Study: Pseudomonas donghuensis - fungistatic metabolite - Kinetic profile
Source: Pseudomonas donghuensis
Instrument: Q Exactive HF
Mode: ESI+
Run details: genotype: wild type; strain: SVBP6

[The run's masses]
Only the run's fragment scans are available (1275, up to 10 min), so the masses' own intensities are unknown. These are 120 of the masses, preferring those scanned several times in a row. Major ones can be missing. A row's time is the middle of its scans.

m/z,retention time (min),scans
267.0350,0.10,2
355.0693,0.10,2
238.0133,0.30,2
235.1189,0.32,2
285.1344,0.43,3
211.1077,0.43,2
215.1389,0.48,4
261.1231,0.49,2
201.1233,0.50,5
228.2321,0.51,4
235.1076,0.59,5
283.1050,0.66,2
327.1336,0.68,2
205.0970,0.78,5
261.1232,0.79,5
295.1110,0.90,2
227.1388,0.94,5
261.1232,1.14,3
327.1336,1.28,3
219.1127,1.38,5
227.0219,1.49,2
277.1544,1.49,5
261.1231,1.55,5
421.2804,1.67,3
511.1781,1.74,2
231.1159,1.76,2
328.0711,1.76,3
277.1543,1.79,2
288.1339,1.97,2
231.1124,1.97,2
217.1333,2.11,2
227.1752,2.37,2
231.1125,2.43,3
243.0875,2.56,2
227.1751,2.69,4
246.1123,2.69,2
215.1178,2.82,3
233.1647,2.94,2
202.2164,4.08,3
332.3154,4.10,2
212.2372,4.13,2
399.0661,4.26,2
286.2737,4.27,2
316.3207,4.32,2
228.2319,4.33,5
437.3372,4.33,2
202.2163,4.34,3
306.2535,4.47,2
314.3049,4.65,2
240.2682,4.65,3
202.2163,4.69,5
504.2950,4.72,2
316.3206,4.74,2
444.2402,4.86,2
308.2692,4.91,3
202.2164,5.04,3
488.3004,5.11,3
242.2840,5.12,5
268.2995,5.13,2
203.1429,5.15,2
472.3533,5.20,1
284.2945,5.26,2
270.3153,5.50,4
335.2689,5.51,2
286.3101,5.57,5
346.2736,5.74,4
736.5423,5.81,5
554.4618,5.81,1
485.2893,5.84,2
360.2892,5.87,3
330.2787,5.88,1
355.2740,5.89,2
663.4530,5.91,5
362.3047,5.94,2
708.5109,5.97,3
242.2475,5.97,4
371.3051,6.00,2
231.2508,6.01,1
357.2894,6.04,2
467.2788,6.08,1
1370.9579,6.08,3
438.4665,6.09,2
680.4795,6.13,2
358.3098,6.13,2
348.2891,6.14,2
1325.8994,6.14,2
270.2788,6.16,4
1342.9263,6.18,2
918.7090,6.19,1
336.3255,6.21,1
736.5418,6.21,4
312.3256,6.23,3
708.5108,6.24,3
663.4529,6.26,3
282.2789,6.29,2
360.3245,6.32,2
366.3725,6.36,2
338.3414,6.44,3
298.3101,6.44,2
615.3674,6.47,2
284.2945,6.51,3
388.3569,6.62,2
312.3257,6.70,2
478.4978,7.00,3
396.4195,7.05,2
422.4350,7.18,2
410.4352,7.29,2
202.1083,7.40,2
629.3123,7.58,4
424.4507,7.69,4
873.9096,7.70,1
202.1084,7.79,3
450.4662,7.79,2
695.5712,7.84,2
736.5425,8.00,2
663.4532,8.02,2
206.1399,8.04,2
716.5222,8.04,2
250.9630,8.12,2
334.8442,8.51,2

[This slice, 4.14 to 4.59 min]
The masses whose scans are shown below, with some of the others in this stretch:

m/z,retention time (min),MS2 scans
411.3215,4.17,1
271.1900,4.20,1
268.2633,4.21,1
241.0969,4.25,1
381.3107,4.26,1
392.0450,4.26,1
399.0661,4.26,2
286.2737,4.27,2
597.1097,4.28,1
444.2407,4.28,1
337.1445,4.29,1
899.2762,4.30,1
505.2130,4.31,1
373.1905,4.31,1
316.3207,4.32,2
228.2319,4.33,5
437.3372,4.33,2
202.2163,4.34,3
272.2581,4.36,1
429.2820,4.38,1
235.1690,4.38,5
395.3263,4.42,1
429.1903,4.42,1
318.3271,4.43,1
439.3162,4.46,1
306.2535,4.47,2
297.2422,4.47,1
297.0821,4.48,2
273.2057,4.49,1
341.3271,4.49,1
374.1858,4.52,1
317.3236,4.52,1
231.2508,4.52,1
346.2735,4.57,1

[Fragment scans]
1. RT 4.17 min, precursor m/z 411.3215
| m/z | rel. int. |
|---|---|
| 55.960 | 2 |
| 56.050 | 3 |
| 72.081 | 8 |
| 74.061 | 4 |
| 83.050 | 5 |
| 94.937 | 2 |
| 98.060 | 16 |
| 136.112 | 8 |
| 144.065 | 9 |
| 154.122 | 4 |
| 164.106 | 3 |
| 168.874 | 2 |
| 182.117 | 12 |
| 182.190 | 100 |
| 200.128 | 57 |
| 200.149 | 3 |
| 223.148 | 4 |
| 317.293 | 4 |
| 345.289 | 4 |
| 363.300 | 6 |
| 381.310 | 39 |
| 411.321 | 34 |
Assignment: Ion formula C23H43N2O4+; adduct and structure open. (p = 0.97).
Peak assignments:
m/z 72.081 C4H10N+
m/z 74.061 C3H8NO+
m/z 83.050 C5H7O+
m/z 98.060 C5H8NO+
m/z 136.112 C9H14N+
m/z 144.065 C6H10NO3+
m/z 154.122 C9H16NO+
m/z 182.117 C10H16NO2+
m/z 182.190 C12H24N+
m/z 200.128 C10H18NO3+
m/z 363.300 C22H39N2O2+ (loss of CH4O2)
m/z 381.310 C22H41N2O3+ (loss of CH2O)
m/z 411.321 C23H43N2O4+ (precursor)

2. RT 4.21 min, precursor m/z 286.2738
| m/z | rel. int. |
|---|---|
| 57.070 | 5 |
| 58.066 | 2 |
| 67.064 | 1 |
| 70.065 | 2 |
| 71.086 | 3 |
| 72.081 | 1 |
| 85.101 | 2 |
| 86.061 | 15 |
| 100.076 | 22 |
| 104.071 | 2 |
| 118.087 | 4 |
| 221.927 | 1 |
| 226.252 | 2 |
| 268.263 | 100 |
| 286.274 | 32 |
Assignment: Likely formula C17H35NO2 ([M+H]+, ion C17H36NO2+). (p = 0.90).
Peak assignments:
m/z 57.070 C4H9+
m/z 86.061 C4H8NO+
m/z 100.076 C5H10NO+
m/z 268.263 C17H34NO+ (loss of H2O)
m/z 286.274 C17H36NO2+ (precursor)

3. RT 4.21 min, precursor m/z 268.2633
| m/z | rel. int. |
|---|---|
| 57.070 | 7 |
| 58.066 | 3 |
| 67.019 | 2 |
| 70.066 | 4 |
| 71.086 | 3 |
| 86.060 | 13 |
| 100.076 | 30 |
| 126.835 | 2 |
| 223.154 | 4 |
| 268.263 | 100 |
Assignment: Ion formula C17H34NO+; adduct and structure open. (p = 1.00).
Peak assignments:
m/z 57.070 C4H9+
m/z 58.066 C3H8N+
m/z 70.066 C4H8N+
m/z 71.086 C5H11+
m/z 86.060 C4H8NO+
m/z 100.076 C5H10NO+
m/z 268.263 C17H34NO+ (precursor)

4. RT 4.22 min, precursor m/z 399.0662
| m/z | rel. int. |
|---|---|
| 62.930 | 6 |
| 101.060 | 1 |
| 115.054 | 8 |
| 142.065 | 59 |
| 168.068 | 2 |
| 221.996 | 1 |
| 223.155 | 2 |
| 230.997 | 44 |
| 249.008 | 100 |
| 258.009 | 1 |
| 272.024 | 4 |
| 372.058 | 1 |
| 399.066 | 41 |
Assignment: Small ions: 142.065 C10H8N+, 115.054 C9H7+.

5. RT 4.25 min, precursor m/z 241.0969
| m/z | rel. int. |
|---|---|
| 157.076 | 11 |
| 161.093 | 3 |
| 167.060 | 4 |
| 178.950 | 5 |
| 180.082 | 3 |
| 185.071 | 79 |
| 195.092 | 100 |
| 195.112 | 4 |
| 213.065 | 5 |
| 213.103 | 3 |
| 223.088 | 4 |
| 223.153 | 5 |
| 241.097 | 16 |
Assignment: Likely formula C14H12N2O2 ([M+H]+, ion C14H13N2O2+). (p = 0.88).
Possible structures for C14H12N2O2 [M+H]+ (probability):
0.20 CCOC(=O)c1cc2c(cn1)[nH]c1ccccc12
0.10 CC(O)C(=O)c1nccc2c1[nH]c1ccccc12 (in silico)
0.70 something else
Peak assignments:
m/z 157.076 C10H9N2+ (loss of C4H4O2)
m/z 185.071 C11H9N2O+ (loss of C3H4O)
m/z 195.092 C13H11N2+ (loss of CH2O2)
m/z 241.097 C14H13N2O2+ (precursor)

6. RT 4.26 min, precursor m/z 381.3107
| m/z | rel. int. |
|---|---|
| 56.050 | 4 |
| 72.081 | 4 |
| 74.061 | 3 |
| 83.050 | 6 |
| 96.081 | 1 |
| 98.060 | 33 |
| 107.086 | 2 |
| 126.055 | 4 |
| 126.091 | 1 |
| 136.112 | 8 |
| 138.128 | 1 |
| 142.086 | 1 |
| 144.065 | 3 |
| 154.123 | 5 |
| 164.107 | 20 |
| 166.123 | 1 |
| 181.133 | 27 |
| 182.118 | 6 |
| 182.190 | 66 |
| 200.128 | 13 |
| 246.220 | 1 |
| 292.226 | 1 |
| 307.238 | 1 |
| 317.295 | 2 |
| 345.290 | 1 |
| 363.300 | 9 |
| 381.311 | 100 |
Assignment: Likely formula C22H40N2O3 ([M+H]+, ion C22H41N2O3+). (p = 0.87).
Possible structures for C22H40N2O3 [M+H]+ (probability):
0.29 CC1(C)CC2(CC(C)(C)N1O)OC1(CCCCCCCCCCC1)NC2=O
0.04 CC1(C)CC2(CC(C)(CO)N1)OC1(CCCCCCCCCCC1)NC2=O (in silico)
0.67 something else
Peak assignments:
m/z 56.050 C3H6N+
m/z 72.081 C4H10N+
m/z 74.061 C3H8NO+
m/z 83.050 C5H7O+
m/z 98.060 C5H8NO+
m/z 126.055 C6H8NO2+
m/z 136.112 C9H14N+
m/z 144.065 C6H10NO3+
m/z 154.123 C9H16NO+
m/z 164.107 C10H14NO+
m/z 181.133 C10H17N2O+
m/z 182.118 C10H16NO2+
m/z 182.190 C12H24N+
m/z 200.128 C10H18NO3+
m/z 363.300 C22H39N2O2+ (loss of H2O)
m/z 381.311 C22H41N2O3+ (precursor)

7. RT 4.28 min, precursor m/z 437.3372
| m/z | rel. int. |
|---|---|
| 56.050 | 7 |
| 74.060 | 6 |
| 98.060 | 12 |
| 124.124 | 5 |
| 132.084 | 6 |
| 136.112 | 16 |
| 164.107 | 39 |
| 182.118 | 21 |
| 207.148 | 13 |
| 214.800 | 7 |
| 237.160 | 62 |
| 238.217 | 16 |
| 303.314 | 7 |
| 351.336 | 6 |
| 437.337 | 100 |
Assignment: Ion formula C25H45N2O4+; adduct and structure open. (p = 0.98).
Peak assignments:
m/z 56.050 C3H6N+
m/z 74.060 C3H8NO+
m/z 98.060 C5H8NO+
m/z 136.112 C9H14N+
m/z 164.107 C10H14NO+
m/z 182.118 C10H16NO2+
m/z 237.160 C13H21N2O2+
m/z 238.217 C15H28NO+
m/z 437.337 C25H45N2O4+ (precursor)

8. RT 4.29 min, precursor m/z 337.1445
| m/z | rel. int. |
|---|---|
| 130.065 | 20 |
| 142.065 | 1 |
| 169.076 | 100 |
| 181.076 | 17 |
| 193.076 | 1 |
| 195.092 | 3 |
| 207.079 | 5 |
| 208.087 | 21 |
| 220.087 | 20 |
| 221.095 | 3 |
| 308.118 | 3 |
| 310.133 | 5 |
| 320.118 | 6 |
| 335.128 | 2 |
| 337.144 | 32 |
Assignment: Ion formula C22H17N4+; adduct and structure open. (p = 1.00). Class: Harmala alkaloids.
Peak assignments:
m/z 130.065 C9H8N+
m/z 169.076 C11H9N2+
m/z 181.076 C12H9N2+
m/z 208.087 C13H10N3+
m/z 220.087 C14H10N3+
m/z 310.133 C21H16N3+ (loss of HCN)
m/z 320.118 C22H14N3+ (loss of NH3)
m/z 337.144 C22H17N4+ (precursor)

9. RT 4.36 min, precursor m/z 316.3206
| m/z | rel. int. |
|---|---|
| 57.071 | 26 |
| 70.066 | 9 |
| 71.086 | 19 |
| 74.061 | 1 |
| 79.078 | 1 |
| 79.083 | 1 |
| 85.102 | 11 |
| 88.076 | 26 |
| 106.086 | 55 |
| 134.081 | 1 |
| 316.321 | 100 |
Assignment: Ion formula C19H42NO2+; adduct and structure open. (p = 1.00).
Peak assignments:
m/z 57.071 C4H9+
m/z 71.086 C5H11+
m/z 85.102 C6H13+
m/z 316.321 C19H42NO2+ (precursor)

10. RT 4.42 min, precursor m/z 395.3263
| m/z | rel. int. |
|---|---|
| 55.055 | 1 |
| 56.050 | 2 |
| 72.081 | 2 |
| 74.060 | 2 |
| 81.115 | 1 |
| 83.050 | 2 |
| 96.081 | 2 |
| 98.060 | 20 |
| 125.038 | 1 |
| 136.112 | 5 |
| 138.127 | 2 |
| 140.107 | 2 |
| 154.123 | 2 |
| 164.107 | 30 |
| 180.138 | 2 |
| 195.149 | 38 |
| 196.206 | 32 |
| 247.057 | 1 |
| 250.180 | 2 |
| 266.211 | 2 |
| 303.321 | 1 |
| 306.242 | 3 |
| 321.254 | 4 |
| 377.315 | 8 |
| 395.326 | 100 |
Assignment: Ion formula C23H43N2O3+; adduct and structure open. (p = 0.98).
Possible structures for C23H42N2O3 [M+H]+ (probability):
0.12 CN1C(=O)C2(CC(C)(C)N(O)C(C)(C)C2)OC12CCCCCCCCCCC2 (in silico)
0.88 something else
Peak assignments:
m/z 56.050 C3H6N+
m/z 72.081 C4H10N+
m/z 74.060 C3H8NO+
m/z 83.050 C5H7O+
m/z 96.081 C6H10N+
m/z 98.060 C5H8NO+
m/z 136.112 C9H14N+
m/z 138.127 C9H16N+
m/z 140.107 C8H14NO+
m/z 154.123 C9H16NO+
m/z 164.107 C10H14NO+
m/z 180.138 C11H18NO+
m/z 195.149 C11H19N2O+
m/z 196.206 C13H26N+
m/z 250.180 C15H24NO2+
m/z 266.211 C16H28NO2+
m/z 306.242 C19H32NO2+ (loss of C4H11NO)
m/z 321.254 C19H33N2O2+ (loss of C4H10O)
m/z 395.326 C23H43N2O3+ (precursor)

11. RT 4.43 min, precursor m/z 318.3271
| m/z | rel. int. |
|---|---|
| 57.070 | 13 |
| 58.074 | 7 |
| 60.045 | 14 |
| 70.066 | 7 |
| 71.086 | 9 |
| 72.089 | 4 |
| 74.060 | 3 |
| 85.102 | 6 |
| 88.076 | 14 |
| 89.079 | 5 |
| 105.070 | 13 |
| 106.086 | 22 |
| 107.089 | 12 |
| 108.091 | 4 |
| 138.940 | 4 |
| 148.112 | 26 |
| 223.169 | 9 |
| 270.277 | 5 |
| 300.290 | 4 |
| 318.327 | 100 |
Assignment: Small ions: 106.086 C4H12NO2+, 105.070 C8H9+, 88.076 C4H10NO+, 85.102 C6H13+, 74.060 C3H8NO+, 71.086 C5H11+, 70.066 C4H8N+, 60.045 C2H6NO+, 57.070 C4H9+.

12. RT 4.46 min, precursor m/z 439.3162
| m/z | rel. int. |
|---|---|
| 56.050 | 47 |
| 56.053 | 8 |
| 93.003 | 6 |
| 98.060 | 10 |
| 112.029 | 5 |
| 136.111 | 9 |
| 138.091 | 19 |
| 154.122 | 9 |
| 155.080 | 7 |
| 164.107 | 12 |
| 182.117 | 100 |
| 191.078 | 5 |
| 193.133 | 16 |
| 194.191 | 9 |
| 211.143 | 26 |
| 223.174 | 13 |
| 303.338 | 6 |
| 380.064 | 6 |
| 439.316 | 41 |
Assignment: Ion formula C24H43N2O5+; adduct and structure open. (p = 0.93).
Peak assignments:
m/z 56.050 C3H6N+
m/z 98.060 C5H8NO+
m/z 136.111 C9H14N+
m/z 138.091 C8H12NO+
m/z 154.122 C9H16NO+
m/z 164.107 C10H14NO+
m/z 182.117 C10H16NO2+
m/z 193.133 C11H17N2O+
m/z 194.191 C13H24N+
m/z 439.316 C24H43N2O5+ (precursor)

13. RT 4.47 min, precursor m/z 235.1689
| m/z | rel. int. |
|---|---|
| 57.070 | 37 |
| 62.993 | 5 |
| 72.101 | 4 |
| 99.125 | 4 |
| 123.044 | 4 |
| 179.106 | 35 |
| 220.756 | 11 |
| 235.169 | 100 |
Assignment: [M+H]+ of C15H22O2, probably 3,5-Ditert-butyl-4-hydroxybenzaldehyde, CC(C)(C)c1cc(C=O)cc(C(C)(C)C)c1O. (p = 0.86).
Possible structures for C15H22O2 [M+H]+ (probability):
0.86 3,5-Ditert-butyl-4-hydroxybenzaldehyde, CC(C)(C)c1cc(C=O)cc(C(C)(C)C)c1O
0.06 3,5-Di-tert-butylsalicylaldehyde, CC(C)(C)c1cc(C=O)c(O)c(C(C)(C)C)c1
0.08 something else
Peak assignments:
m/z 57.070 C4H9+
m/z 123.044 C7H7O2+
m/z 179.106 C11H15O2+ (loss of C4H8)
m/z 235.169 C15H23O2+ (precursor)

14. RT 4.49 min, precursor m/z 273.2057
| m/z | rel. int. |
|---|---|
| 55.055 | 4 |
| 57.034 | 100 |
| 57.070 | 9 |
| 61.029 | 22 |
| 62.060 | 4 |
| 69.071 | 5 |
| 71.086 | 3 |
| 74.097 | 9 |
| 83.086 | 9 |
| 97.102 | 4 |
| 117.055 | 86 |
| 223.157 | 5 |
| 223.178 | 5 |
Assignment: Likely formula C15H28O4 ([M+H]+, ion C15H29O4+). (p = 0.94).
Possible structures for C15H28O4 [M+H]+ (probability):
0.43 (2-nonyl-1,3-dioxolan-4-yl)methyl acetate, CCCCCCCCCC1OCC(COC(C)=O)O1
0.57 something else
Peak assignments:
m/z 57.034 C3H5O+
m/z 57.070 C4H9+
m/z 61.029 C2H5O2+
m/z 69.071 C5H9+
m/z 83.086 C6H11+
m/z 97.102 C7H13+
m/z 117.055 C5H9O3+

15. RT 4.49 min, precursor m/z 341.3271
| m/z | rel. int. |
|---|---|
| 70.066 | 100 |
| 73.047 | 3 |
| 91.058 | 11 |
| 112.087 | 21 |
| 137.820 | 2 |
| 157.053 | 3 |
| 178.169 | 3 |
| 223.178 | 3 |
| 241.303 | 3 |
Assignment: Small ions: 112.087 C5H10N3+, 70.066 C4H8N+. Tentative formulas, best first: C19H41N4O+, score 0.24.

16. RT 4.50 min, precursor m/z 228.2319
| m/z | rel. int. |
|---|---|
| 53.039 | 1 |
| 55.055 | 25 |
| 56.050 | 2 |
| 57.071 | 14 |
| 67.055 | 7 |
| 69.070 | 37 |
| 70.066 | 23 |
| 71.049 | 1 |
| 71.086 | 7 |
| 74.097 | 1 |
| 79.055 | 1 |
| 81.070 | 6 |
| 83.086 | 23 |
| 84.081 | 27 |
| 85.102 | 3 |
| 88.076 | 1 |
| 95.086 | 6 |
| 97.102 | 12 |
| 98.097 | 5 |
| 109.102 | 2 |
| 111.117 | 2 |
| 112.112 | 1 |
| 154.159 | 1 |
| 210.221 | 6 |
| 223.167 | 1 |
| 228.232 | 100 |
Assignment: Likely formula C14H29NO ([M+H]+, ion C14H30NO+). (p = 0.87).
Peak assignments:
m/z 55.055 C4H7+
m/z 56.050 C3H6N+
m/z 57.071 C4H9+
m/z 67.055 C5H7+
m/z 69.070 C5H9+
m/z 70.066 C4H8N+
m/z 71.086 C5H11+
m/z 81.070 C6H9+
m/z 83.086 C6H11+
m/z 84.081 C5H10N+
m/z 85.102 C6H13+
m/z 95.086 C7H11+
m/z 97.102 C7H13+
m/z 98.097 C6H12N+
m/z 109.102 C8H13+
m/z 111.117 C8H15+
m/z 210.221 C14H28N+ (loss of H2O)
m/z 228.232 C14H30NO+ (precursor)

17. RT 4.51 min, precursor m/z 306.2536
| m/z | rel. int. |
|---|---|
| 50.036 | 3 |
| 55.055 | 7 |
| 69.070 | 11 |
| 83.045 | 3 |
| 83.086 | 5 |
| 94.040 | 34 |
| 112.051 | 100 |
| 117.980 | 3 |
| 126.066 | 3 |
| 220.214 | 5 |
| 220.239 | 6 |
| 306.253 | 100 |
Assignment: Tentative formulas, best first: C18H32N3O+, score 0.78. The first would be C18H31N3O as [M+H]+. Under C18H32N3O+: assigned product ions: 112.051 C4H6N3O+, 94.040 C4H4N3+, 83.086 C6H11+, 69.070 C5H9+, 55.055 C4H7+.

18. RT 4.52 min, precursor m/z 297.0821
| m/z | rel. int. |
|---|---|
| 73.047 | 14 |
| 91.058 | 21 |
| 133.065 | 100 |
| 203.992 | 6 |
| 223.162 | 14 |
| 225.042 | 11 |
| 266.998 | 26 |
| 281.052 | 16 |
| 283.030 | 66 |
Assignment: Reads as metal adduct ion. (p = 0.52)

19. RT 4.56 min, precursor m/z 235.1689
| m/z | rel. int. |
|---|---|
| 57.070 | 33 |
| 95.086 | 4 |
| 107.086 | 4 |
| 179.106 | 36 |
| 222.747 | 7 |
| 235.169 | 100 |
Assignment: [M+H]+ of C15H22O2, probably 3,5-Ditert-butyl-4-hydroxybenzaldehyde, CC(C)(C)c1cc(C=O)cc(C(C)(C)C)c1O. (p = 0.87).
Possible structures for C15H22O2 [M+H]+ (probability):
0.87 3,5-Ditert-butyl-4-hydroxybenzaldehyde, CC(C)(C)c1cc(C=O)cc(C(C)(C)C)c1O
0.06 3,5-Di-tert-butylsalicylaldehyde, CC(C)(C)c1cc(C=O)c(O)c(C(C)(C)C)c1
0.07 something else
Peak assignments:
m/z 57.070 C4H9+
m/z 95.086 C7H11+
m/z 107.086 C8H11+
m/z 179.106 C11H15O2+ (loss of C4H8)
m/z 235.169 C15H23O2+ (precursor)

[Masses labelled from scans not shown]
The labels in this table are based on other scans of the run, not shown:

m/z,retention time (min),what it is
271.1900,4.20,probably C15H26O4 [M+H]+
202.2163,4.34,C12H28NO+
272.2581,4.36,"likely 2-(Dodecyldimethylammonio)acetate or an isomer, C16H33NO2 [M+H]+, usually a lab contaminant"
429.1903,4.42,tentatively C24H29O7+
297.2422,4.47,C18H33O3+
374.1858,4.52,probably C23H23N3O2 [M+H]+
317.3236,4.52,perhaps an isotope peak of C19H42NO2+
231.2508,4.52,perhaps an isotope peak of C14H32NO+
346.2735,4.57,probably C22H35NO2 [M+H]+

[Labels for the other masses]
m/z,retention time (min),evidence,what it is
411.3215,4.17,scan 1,C23H43N2O4+
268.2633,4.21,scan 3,C17H34NO+
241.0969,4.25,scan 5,probably C14H12N2O2 [M+H]+
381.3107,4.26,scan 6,probably C22H40N2O3 [M+H]+
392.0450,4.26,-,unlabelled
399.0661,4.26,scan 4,unlabelled
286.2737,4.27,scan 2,probably C17H35NO2 [M+H]+
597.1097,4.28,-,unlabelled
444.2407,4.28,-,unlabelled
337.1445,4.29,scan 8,C22H17N4+
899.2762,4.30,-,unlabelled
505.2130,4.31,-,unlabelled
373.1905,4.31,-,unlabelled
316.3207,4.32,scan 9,C19H42NO2+
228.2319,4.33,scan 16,probably C14H29NO [M+H]+
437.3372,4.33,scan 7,C25H45N2O4+
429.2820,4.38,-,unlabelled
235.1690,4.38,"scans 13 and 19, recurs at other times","likely 3,5-Ditert-butyl-4-hydroxybenzaldehyde, C15H22O2 [M+H]+, usually a lab contaminant (perhaps background, or a peak's tail)"
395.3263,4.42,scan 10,C23H43N2O3+
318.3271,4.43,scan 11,unlabelled
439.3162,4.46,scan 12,C24H43N2O5+
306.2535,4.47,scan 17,unlabelled
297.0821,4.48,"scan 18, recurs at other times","probably a metal adduct ion (perhaps background, or a peak's tail)"
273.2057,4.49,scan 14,probably C15H28O4 [M+H]+
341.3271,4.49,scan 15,unlabelled